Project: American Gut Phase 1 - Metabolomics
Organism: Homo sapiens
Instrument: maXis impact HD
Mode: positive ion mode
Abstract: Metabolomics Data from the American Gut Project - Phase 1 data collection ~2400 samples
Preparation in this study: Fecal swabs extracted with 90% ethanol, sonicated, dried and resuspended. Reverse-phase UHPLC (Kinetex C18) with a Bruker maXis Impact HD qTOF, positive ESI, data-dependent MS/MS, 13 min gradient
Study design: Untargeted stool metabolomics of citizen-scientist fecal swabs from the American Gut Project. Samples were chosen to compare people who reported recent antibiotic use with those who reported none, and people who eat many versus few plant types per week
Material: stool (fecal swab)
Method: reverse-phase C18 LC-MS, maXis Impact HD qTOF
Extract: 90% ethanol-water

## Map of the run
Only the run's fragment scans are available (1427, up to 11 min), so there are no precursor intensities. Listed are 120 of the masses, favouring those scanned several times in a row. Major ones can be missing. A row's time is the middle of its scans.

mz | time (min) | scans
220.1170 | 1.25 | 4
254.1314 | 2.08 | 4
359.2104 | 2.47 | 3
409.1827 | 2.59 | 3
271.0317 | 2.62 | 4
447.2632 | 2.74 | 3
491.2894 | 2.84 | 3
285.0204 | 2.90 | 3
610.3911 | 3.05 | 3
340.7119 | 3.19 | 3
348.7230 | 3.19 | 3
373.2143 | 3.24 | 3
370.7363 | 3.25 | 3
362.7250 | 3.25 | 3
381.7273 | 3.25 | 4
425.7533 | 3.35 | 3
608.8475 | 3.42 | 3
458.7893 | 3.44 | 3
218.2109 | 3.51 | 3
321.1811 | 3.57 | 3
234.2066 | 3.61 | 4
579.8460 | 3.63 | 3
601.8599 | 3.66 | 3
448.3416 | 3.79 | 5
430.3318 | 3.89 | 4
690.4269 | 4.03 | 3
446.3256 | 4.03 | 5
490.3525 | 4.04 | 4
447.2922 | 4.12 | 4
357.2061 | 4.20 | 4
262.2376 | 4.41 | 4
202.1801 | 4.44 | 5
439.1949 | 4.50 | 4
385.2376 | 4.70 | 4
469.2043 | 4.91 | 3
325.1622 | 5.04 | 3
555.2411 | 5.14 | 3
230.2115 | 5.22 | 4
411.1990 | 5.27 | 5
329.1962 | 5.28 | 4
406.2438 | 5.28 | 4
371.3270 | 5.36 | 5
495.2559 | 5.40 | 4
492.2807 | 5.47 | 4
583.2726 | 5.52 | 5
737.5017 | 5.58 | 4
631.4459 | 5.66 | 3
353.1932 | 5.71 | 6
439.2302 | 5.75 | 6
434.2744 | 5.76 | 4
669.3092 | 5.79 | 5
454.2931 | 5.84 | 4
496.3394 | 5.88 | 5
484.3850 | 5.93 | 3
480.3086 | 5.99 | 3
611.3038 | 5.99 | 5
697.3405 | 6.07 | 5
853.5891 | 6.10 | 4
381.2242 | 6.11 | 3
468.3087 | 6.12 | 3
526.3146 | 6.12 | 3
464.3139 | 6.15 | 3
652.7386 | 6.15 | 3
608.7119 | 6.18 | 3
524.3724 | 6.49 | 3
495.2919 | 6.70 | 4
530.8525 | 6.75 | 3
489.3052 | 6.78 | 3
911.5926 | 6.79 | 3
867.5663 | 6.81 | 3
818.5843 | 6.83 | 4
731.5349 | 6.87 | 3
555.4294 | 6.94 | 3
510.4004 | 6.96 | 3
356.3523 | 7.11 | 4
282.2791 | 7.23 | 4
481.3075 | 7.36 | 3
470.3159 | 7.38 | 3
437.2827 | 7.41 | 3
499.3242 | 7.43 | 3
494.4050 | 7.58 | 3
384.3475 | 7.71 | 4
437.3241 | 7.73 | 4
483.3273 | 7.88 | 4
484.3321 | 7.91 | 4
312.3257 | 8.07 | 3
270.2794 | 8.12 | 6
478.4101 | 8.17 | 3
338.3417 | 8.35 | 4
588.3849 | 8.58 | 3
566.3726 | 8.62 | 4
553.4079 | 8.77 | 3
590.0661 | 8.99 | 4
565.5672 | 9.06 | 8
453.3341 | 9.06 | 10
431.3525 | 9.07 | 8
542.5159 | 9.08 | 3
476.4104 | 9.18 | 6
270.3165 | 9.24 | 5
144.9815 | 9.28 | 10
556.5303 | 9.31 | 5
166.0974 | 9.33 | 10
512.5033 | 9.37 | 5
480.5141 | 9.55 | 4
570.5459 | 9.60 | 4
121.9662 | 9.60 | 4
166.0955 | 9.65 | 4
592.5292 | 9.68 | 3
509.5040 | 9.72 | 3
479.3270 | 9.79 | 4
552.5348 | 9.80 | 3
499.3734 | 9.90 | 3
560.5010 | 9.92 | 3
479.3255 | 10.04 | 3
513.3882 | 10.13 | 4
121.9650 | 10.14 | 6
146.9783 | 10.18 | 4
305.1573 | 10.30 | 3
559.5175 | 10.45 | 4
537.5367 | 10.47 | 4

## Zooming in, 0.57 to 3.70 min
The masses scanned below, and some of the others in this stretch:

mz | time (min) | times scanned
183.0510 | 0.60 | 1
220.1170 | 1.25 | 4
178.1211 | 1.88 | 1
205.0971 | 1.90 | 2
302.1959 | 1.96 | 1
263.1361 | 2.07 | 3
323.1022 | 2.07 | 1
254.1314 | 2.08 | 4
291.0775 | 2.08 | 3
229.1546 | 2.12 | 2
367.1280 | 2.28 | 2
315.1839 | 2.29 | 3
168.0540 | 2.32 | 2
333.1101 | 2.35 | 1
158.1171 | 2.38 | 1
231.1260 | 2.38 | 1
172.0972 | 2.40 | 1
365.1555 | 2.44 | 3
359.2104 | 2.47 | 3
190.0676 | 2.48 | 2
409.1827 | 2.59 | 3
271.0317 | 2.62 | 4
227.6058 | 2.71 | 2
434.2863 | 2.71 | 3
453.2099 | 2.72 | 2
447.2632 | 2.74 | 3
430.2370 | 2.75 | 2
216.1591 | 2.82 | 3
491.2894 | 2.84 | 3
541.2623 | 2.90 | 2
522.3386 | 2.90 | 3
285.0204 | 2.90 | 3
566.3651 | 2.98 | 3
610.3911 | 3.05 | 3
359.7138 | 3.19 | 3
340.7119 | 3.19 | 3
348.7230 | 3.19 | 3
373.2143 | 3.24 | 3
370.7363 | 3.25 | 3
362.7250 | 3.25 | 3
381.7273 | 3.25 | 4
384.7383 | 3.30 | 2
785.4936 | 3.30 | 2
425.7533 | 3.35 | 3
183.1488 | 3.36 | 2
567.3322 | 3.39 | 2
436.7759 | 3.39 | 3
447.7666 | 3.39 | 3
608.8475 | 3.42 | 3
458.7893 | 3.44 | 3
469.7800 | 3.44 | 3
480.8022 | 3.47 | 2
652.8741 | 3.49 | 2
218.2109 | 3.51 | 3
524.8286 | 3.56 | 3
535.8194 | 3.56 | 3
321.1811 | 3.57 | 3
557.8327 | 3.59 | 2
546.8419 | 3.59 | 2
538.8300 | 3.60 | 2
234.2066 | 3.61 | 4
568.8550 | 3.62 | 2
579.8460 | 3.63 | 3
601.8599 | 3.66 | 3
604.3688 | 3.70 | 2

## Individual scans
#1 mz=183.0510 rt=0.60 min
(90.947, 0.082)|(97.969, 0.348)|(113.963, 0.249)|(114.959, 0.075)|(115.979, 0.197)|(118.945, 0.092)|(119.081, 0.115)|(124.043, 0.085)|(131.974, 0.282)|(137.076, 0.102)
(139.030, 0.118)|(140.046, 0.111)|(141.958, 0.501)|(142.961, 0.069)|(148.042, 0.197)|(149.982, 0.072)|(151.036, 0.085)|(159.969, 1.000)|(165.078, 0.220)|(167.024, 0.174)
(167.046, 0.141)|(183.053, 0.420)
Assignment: Best ion formula, uncertain: C6H7N4O3+. A better scan would help confirm this. Some main peaks are unassigned, so the spectrum may be mixed.

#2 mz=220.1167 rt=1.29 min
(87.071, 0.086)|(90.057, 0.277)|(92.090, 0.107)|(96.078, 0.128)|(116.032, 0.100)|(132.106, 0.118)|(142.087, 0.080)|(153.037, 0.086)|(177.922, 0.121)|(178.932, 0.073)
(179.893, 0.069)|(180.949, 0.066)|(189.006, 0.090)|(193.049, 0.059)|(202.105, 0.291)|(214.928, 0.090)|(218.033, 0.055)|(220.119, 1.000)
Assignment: Composition C9H18NO5+; not identified further. A better scan would help confirm this.

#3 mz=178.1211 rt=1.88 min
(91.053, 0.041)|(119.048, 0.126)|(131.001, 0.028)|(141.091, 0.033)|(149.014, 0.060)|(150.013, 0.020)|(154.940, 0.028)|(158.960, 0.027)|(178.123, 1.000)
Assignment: Best ion formula, uncertain: C11H16NO+.

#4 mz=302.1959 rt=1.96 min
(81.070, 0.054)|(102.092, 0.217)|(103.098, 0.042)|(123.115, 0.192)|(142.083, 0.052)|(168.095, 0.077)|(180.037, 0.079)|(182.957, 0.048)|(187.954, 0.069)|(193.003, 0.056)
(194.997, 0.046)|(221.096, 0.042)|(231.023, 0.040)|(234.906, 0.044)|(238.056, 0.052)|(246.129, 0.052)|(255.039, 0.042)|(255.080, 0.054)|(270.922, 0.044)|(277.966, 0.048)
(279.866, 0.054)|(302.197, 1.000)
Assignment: Best ion formula, uncertain: C15H28NO5+.

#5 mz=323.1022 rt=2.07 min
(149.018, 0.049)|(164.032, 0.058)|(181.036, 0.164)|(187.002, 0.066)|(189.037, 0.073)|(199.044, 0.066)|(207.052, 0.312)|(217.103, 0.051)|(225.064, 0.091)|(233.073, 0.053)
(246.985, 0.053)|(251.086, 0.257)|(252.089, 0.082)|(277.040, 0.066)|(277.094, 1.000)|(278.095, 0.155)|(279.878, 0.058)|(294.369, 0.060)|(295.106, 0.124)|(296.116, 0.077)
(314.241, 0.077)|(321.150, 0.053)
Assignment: Best ion formula, uncertain: C18H15N2O4+. A better scan would help confirm this.

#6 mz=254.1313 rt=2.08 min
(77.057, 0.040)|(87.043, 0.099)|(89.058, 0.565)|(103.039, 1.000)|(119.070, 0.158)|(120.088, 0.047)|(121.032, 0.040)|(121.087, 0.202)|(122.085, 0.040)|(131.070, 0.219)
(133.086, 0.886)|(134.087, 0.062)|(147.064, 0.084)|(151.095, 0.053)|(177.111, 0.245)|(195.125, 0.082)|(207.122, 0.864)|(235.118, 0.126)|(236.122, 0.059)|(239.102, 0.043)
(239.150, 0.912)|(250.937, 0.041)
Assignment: Probably not a sample metabolite as such: magnesium adduct ion, MgC8H21N3O3Na+.

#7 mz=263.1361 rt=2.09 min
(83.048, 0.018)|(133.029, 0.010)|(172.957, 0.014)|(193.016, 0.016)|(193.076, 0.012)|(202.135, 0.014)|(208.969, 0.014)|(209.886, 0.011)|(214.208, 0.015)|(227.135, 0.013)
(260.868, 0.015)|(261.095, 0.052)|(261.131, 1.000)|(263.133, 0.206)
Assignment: Best ion formula, uncertain: C12H20N2NaO3+. This ion alone may not settle the call.

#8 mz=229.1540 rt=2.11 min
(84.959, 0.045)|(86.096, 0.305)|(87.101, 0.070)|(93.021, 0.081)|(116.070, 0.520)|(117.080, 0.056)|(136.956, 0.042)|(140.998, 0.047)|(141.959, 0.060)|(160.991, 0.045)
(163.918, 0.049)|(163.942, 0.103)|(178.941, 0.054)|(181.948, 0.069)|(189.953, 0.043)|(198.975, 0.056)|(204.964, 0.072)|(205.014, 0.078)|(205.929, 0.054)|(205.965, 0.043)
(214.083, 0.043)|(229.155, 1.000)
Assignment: C11H21N2O3+; most likely C11H20N2O3 as [M+H]+. No structure assigned. Likely class: Carboxylic acids and derivatives.
Fragment ions: 229.155 precursor | 116.070 C5H10NO2+ | 93.021 C5H3NO+• | 86.096 C5H12N+
Candidates for C11H20N2O3 [M+H]+, with the chance of each: H-Ile-Pro-OH, CCC(C)C(N)C(=O)N1CCCC1C(=O)O 0.18 | Leucylproline, CC(C)CC(N)C(=O)N1CCCC1C(=O)O 0.13 | not listed 0.69

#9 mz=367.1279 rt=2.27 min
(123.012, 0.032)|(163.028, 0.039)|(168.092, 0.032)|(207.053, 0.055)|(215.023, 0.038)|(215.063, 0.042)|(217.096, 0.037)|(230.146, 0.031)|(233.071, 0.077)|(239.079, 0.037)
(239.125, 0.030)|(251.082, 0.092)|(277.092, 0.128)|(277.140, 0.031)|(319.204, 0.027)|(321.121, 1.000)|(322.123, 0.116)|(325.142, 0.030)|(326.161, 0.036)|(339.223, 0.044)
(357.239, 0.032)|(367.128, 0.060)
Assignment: Best ion formula, uncertain: C20H19N2O5+. A better scan would help confirm this.
Fragment ions: 367.128 precursor | 321.121 C19H17N2O3+ loss of CH2O2 | 277.092 C14H15NO5+• | 251.082 C15H11N2O2+ | 233.071 C15H9N2O+

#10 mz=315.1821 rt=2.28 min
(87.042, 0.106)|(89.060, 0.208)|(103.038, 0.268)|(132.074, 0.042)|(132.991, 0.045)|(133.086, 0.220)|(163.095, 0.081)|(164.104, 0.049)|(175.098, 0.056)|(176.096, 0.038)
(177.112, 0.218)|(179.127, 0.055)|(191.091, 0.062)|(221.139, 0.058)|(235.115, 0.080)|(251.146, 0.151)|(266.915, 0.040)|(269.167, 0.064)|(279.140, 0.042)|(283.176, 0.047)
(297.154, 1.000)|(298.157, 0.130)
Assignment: Probably not a sample metabolite as such: magnesium adduct ion, MgC15H31O3S+.

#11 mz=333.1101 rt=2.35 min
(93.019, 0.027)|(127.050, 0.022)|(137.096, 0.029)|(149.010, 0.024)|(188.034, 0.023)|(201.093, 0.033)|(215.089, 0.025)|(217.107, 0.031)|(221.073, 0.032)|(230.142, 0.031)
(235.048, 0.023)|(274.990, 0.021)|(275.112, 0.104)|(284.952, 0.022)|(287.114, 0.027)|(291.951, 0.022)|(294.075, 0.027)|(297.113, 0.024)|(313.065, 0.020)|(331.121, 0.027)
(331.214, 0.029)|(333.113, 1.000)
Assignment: Small ions: 137.096 C9H13O+, 127.050 C5H7N2O2+. No confident formula. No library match.

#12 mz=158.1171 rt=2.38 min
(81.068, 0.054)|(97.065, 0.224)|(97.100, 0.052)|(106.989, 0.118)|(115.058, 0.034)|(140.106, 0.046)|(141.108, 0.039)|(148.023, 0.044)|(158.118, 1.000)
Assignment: C8H16NO2+; most likely C8H15NO2 as [M+H]+. No structure assigned.
Fragment ions: 158.118 precursor | 140.106 C8H14NO+ loss of H2O | 97.100 C7H13+ loss of CH3NO2 | 97.065 C6H9O+ loss of C2H7NO
Candidates, with the chance of each: Vinylcyclohexene dioxide, C1CC2OC2CC1C1CO1 as [M+NH4]+ 0.18 | O=C(CCCCCO)N1CC1 as [M+H]+ (in silico) 0.07 | CCCC=CC(=O)NCCO as [M+H]+ (in silico) 0.03 | not listed 0.72

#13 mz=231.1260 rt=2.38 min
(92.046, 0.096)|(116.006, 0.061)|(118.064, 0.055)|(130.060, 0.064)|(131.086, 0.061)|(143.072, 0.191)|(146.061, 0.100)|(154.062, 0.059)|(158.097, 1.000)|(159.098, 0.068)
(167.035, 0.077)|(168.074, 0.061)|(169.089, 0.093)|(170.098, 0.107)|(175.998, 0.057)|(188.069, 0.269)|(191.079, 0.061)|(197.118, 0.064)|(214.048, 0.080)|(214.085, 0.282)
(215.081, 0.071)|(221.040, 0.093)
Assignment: Small ions: 158.097 C11H12N+. No confident formula. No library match.

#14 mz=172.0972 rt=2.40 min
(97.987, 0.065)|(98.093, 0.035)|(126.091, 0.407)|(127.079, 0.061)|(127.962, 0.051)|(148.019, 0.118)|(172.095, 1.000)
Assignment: Tentatively Levetiracetam acid, CCC(C(=O)O)N1CCCC1=O (C8H13NO3, [M+H]+). Likely class: Carboxylic acids and derivatives.
Fragment ions: 172.095 precursor | 126.091 C7H12NO+ loss of CH2O2
Candidates for C8H13NO3 [M+H]+, with the chance of each: Levetiracetam acid, CCC(C(=O)O)N1CCCC1=O 0.68 | 2-hexenoylglycine, CCCC=CC(=O)C(N)C(=O)O 0.04 | not listed 0.28

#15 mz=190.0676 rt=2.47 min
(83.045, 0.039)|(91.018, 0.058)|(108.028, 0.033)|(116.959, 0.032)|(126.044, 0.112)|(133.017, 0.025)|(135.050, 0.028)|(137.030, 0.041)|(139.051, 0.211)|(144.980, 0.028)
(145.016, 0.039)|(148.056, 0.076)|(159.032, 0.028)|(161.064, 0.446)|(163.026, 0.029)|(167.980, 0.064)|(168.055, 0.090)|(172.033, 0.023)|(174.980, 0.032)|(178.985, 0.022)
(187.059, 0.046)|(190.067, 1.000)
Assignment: Precursor loses C2H2O to 148.056. No confident formula. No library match.

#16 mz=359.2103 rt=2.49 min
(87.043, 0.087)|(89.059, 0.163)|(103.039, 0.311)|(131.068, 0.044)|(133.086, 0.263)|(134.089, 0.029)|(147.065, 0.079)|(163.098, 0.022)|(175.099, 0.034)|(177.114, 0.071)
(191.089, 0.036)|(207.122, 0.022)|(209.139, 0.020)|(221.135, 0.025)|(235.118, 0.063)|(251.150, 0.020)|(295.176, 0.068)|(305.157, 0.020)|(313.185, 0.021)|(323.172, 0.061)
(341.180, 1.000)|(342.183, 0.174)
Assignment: Probably not a sample metabolite as such: magnesium adduct ion, MgC17H35O4S+.

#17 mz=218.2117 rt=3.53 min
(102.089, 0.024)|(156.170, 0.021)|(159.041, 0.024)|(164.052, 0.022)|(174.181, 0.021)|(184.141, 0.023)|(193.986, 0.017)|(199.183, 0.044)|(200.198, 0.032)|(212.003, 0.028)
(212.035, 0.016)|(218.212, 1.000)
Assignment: Composition C12H28NO2+; not identified further. A better scan would help confirm this.

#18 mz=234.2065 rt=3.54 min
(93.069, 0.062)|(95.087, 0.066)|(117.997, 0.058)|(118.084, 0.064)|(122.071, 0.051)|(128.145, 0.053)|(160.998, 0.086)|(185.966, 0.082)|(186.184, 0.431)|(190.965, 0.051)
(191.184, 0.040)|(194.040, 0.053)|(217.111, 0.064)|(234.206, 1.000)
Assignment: Best ion formula, uncertain: C12H28NO3+.

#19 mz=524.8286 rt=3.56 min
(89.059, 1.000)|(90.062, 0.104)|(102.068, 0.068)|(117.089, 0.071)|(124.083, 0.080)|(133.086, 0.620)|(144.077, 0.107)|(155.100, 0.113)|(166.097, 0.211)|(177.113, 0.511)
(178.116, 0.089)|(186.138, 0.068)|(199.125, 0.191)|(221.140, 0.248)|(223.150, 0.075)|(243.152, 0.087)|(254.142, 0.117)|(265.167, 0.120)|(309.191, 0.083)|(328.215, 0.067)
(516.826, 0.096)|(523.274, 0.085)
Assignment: Small ions: 133.086 C6H13O3+, 89.059 C4H9O2+. No confident formula. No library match.

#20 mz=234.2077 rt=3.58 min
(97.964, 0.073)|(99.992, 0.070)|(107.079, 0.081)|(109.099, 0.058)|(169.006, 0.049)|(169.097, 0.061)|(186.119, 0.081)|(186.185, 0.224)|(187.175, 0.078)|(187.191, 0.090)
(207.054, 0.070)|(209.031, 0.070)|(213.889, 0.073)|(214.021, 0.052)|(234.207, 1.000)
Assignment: Composition C12H28NO3+; not identified further. A better scan would help confirm this.

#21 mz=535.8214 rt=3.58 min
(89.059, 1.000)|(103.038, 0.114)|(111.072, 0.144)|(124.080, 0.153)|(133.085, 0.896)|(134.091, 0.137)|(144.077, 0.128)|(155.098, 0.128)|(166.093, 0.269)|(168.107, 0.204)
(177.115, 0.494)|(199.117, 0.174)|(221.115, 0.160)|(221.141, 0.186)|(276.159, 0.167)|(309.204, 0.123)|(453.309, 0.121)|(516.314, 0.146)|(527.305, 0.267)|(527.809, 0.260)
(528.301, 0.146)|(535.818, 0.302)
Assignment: Small ions: 103.038 C4H7O3+, 89.059 C4H9O2+. No confident formula. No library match.

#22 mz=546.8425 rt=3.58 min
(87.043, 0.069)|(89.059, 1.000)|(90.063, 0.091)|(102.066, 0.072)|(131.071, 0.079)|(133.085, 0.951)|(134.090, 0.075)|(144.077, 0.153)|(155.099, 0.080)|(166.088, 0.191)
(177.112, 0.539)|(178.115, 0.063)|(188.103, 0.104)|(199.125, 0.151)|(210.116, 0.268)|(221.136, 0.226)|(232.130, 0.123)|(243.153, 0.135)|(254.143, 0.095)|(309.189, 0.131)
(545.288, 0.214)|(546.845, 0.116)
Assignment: Small ions: 131.071 C6H11O3+, 102.066 C3H8N3O+, 89.059 C4H9O2+, 87.043 C4H7O2+. No confident formula. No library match.

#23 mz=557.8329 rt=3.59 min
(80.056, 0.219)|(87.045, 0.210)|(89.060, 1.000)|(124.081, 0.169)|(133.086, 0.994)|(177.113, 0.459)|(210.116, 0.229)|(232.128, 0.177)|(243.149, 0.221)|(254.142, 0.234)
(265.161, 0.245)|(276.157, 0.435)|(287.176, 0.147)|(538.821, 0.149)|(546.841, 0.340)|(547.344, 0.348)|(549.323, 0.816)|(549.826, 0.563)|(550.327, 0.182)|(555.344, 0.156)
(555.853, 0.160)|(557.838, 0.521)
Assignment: Small ions: 133.086 C6H13O3+, 89.060 C4H9O2+. No confident formula. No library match.

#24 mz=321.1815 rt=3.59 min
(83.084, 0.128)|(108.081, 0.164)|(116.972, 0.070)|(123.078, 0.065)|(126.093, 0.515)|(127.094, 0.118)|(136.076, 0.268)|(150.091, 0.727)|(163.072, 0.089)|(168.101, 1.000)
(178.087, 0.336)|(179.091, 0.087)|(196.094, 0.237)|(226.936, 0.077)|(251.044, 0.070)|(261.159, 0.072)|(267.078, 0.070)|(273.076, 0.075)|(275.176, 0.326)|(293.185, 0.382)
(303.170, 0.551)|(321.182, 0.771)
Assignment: C17H25N2O4+; most likely C17H24N2O4 as [M+H]+. No structure assigned.
Fragment ions: 321.182 precursor | 303.170 C17H23N2O3+ loss of H2O | 293.185 C16H25N2O3+ loss of CO | 275.176 C16H23N2O2+ loss of CH2O2 | 261.159 C15H21N2O2+ loss of C2H4O2 | 178.087 C10H12NO2+ | 168.101 C9H14NO2+ | 150.091 C9H12NO+ | 136.076 C8H10NO+ | 108.081 C7H10N+ | 83.084 C6H11+

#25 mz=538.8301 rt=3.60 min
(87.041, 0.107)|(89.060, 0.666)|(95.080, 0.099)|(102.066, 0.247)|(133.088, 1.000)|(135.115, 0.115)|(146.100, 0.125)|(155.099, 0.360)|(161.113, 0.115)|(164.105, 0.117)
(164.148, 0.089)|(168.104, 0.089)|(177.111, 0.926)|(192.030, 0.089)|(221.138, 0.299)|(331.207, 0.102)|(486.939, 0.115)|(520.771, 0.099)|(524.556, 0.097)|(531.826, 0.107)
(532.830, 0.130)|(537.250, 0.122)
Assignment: Small ions: 89.060 C4H9O2+. No confident formula. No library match.

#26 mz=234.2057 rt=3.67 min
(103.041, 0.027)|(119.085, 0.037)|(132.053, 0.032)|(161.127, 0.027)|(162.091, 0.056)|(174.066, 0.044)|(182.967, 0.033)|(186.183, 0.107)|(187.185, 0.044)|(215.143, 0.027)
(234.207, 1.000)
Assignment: Composition C12H28NO3+; not identified further. A better scan would help confirm this.

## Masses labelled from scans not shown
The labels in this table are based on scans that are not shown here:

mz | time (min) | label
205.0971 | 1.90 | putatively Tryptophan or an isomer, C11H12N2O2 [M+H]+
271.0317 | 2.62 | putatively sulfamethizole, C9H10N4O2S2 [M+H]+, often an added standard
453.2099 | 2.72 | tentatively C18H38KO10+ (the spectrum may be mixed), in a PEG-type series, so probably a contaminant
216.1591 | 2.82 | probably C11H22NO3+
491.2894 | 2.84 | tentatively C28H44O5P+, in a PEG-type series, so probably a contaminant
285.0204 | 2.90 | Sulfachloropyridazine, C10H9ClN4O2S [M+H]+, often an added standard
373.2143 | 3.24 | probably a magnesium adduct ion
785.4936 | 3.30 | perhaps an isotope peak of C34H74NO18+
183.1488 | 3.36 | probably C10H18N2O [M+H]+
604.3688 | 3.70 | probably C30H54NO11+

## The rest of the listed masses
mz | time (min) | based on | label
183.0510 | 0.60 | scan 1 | tentatively C6H7N4O3+ (the spectrum may be mixed)
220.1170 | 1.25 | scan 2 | probably C9H18NO5+
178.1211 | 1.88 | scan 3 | tentatively C11H16NO+
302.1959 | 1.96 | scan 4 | tentatively C15H28NO5+
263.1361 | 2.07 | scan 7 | tentatively C12H20N2NaO3+
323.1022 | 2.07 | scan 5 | tentatively C18H15N2O4+
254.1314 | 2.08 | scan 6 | probably a magnesium adduct ion
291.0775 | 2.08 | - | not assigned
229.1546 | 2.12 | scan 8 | probably C11H20N2O3 [M+H]+
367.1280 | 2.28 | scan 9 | tentatively C20H19N2O5+
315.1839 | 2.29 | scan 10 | probably a magnesium adduct ion, in a PEG-type series, so probably a contaminant
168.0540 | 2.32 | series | likely a PEG-type polymer or detergent, in a series 44.026 Da apart in neutral mass
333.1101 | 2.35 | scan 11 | not assigned
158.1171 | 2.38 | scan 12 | probably C8H15NO2 [M+H]+
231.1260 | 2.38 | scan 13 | not assigned
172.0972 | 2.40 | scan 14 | tentatively Levetiracetam acid, C8H13NO3 [M+H]+
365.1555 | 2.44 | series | likely a PEG-type polymer or detergent, in a series 44.026 Da apart in neutral mass
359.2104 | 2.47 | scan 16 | probably a magnesium adduct ion, in a PEG-type series, so probably a contaminant
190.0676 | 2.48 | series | likely a PEG-type polymer or detergent, in a series 44.026 Da apart in neutral mass
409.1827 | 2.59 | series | likely a PEG-type polymer or detergent, in a series 44.026 Da apart in neutral mass
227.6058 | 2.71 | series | likely a PEG-type polymer or detergent, in a series 44.026 Da apart in neutral mass
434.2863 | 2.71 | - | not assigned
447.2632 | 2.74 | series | likely a PEG-type polymer or detergent, in a series 44.026 Da apart in neutral mass
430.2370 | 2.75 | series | likely a PEG-type polymer or detergent, in a series 44.026 Da apart in neutral mass
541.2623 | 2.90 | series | likely a PEG-type polymer or detergent, in a series 44.026 Da apart in neutral mass
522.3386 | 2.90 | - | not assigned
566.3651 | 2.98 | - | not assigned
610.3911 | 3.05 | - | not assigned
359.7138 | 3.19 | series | likely a PEG-type polymer or detergent, in a series 44.026 Da apart in neutral mass
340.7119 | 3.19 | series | likely a PEG-type polymer or detergent, in a series 44.026 Da apart in neutral mass
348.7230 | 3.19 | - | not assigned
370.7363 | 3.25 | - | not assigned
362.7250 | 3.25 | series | likely a PEG-type polymer or detergent, in a series 44.026 Da apart in neutral mass
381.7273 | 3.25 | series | likely a PEG-type polymer or detergent, in a series 44.026 Da apart in neutral mass
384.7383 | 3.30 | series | likely a PEG-type polymer or detergent, in a series 44.026 Da apart in neutral mass
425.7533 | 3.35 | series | likely a PEG-type polymer or detergent, in a series 44.026 Da apart in neutral mass
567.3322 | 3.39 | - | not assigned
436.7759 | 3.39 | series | likely a PEG-type polymer or detergent, in a series 44.026 Da apart in neutral mass
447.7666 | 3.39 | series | likely a PEG-type polymer or detergent, in a series 44.026 Da apart in neutral mass
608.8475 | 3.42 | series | likely a PEG-type polymer or detergent, in a series 44.026 Da apart in neutral mass
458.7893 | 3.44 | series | likely a PEG-type polymer or detergent, in a series 44.026 Da apart in neutral mass
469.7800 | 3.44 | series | likely a PEG-type polymer or detergent, in a series 44.026 Da apart in neutral mass
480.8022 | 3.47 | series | likely a PEG-type polymer or detergent, in a series 44.026 Da apart in neutral mass
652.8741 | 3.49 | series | likely a PEG-type polymer or detergent, in a series 44.026 Da apart in neutral mass
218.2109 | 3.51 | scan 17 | probably C12H28NO2+
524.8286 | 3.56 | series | likely a PEG-type polymer or detergent, in a series 44.026 Da apart in neutral mass
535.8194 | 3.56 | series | likely a PEG-type polymer or detergent, in a series 44.026 Da apart in neutral mass
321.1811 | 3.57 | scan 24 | probably C17H24N2O4 [M+H]+
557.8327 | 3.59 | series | likely a PEG-type polymer or detergent, in a series 44.026 Da apart in neutral mass
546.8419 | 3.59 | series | likely a PEG-type polymer or detergent, in a series 44.026 Da apart in neutral mass
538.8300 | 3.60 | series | likely a PEG-type polymer or detergent, in a series 44.026 Da apart in neutral mass
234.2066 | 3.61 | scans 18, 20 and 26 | tentatively C12H28NO3+
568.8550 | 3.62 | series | likely a PEG-type polymer or detergent, in a series 44.026 Da apart in neutral mass
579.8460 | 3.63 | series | likely a PEG-type polymer or detergent, in a series 44.026 Da apart in neutral mass
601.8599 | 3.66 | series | likely a PEG-type polymer or detergent, in a series 44.026 Da apart in neutral mass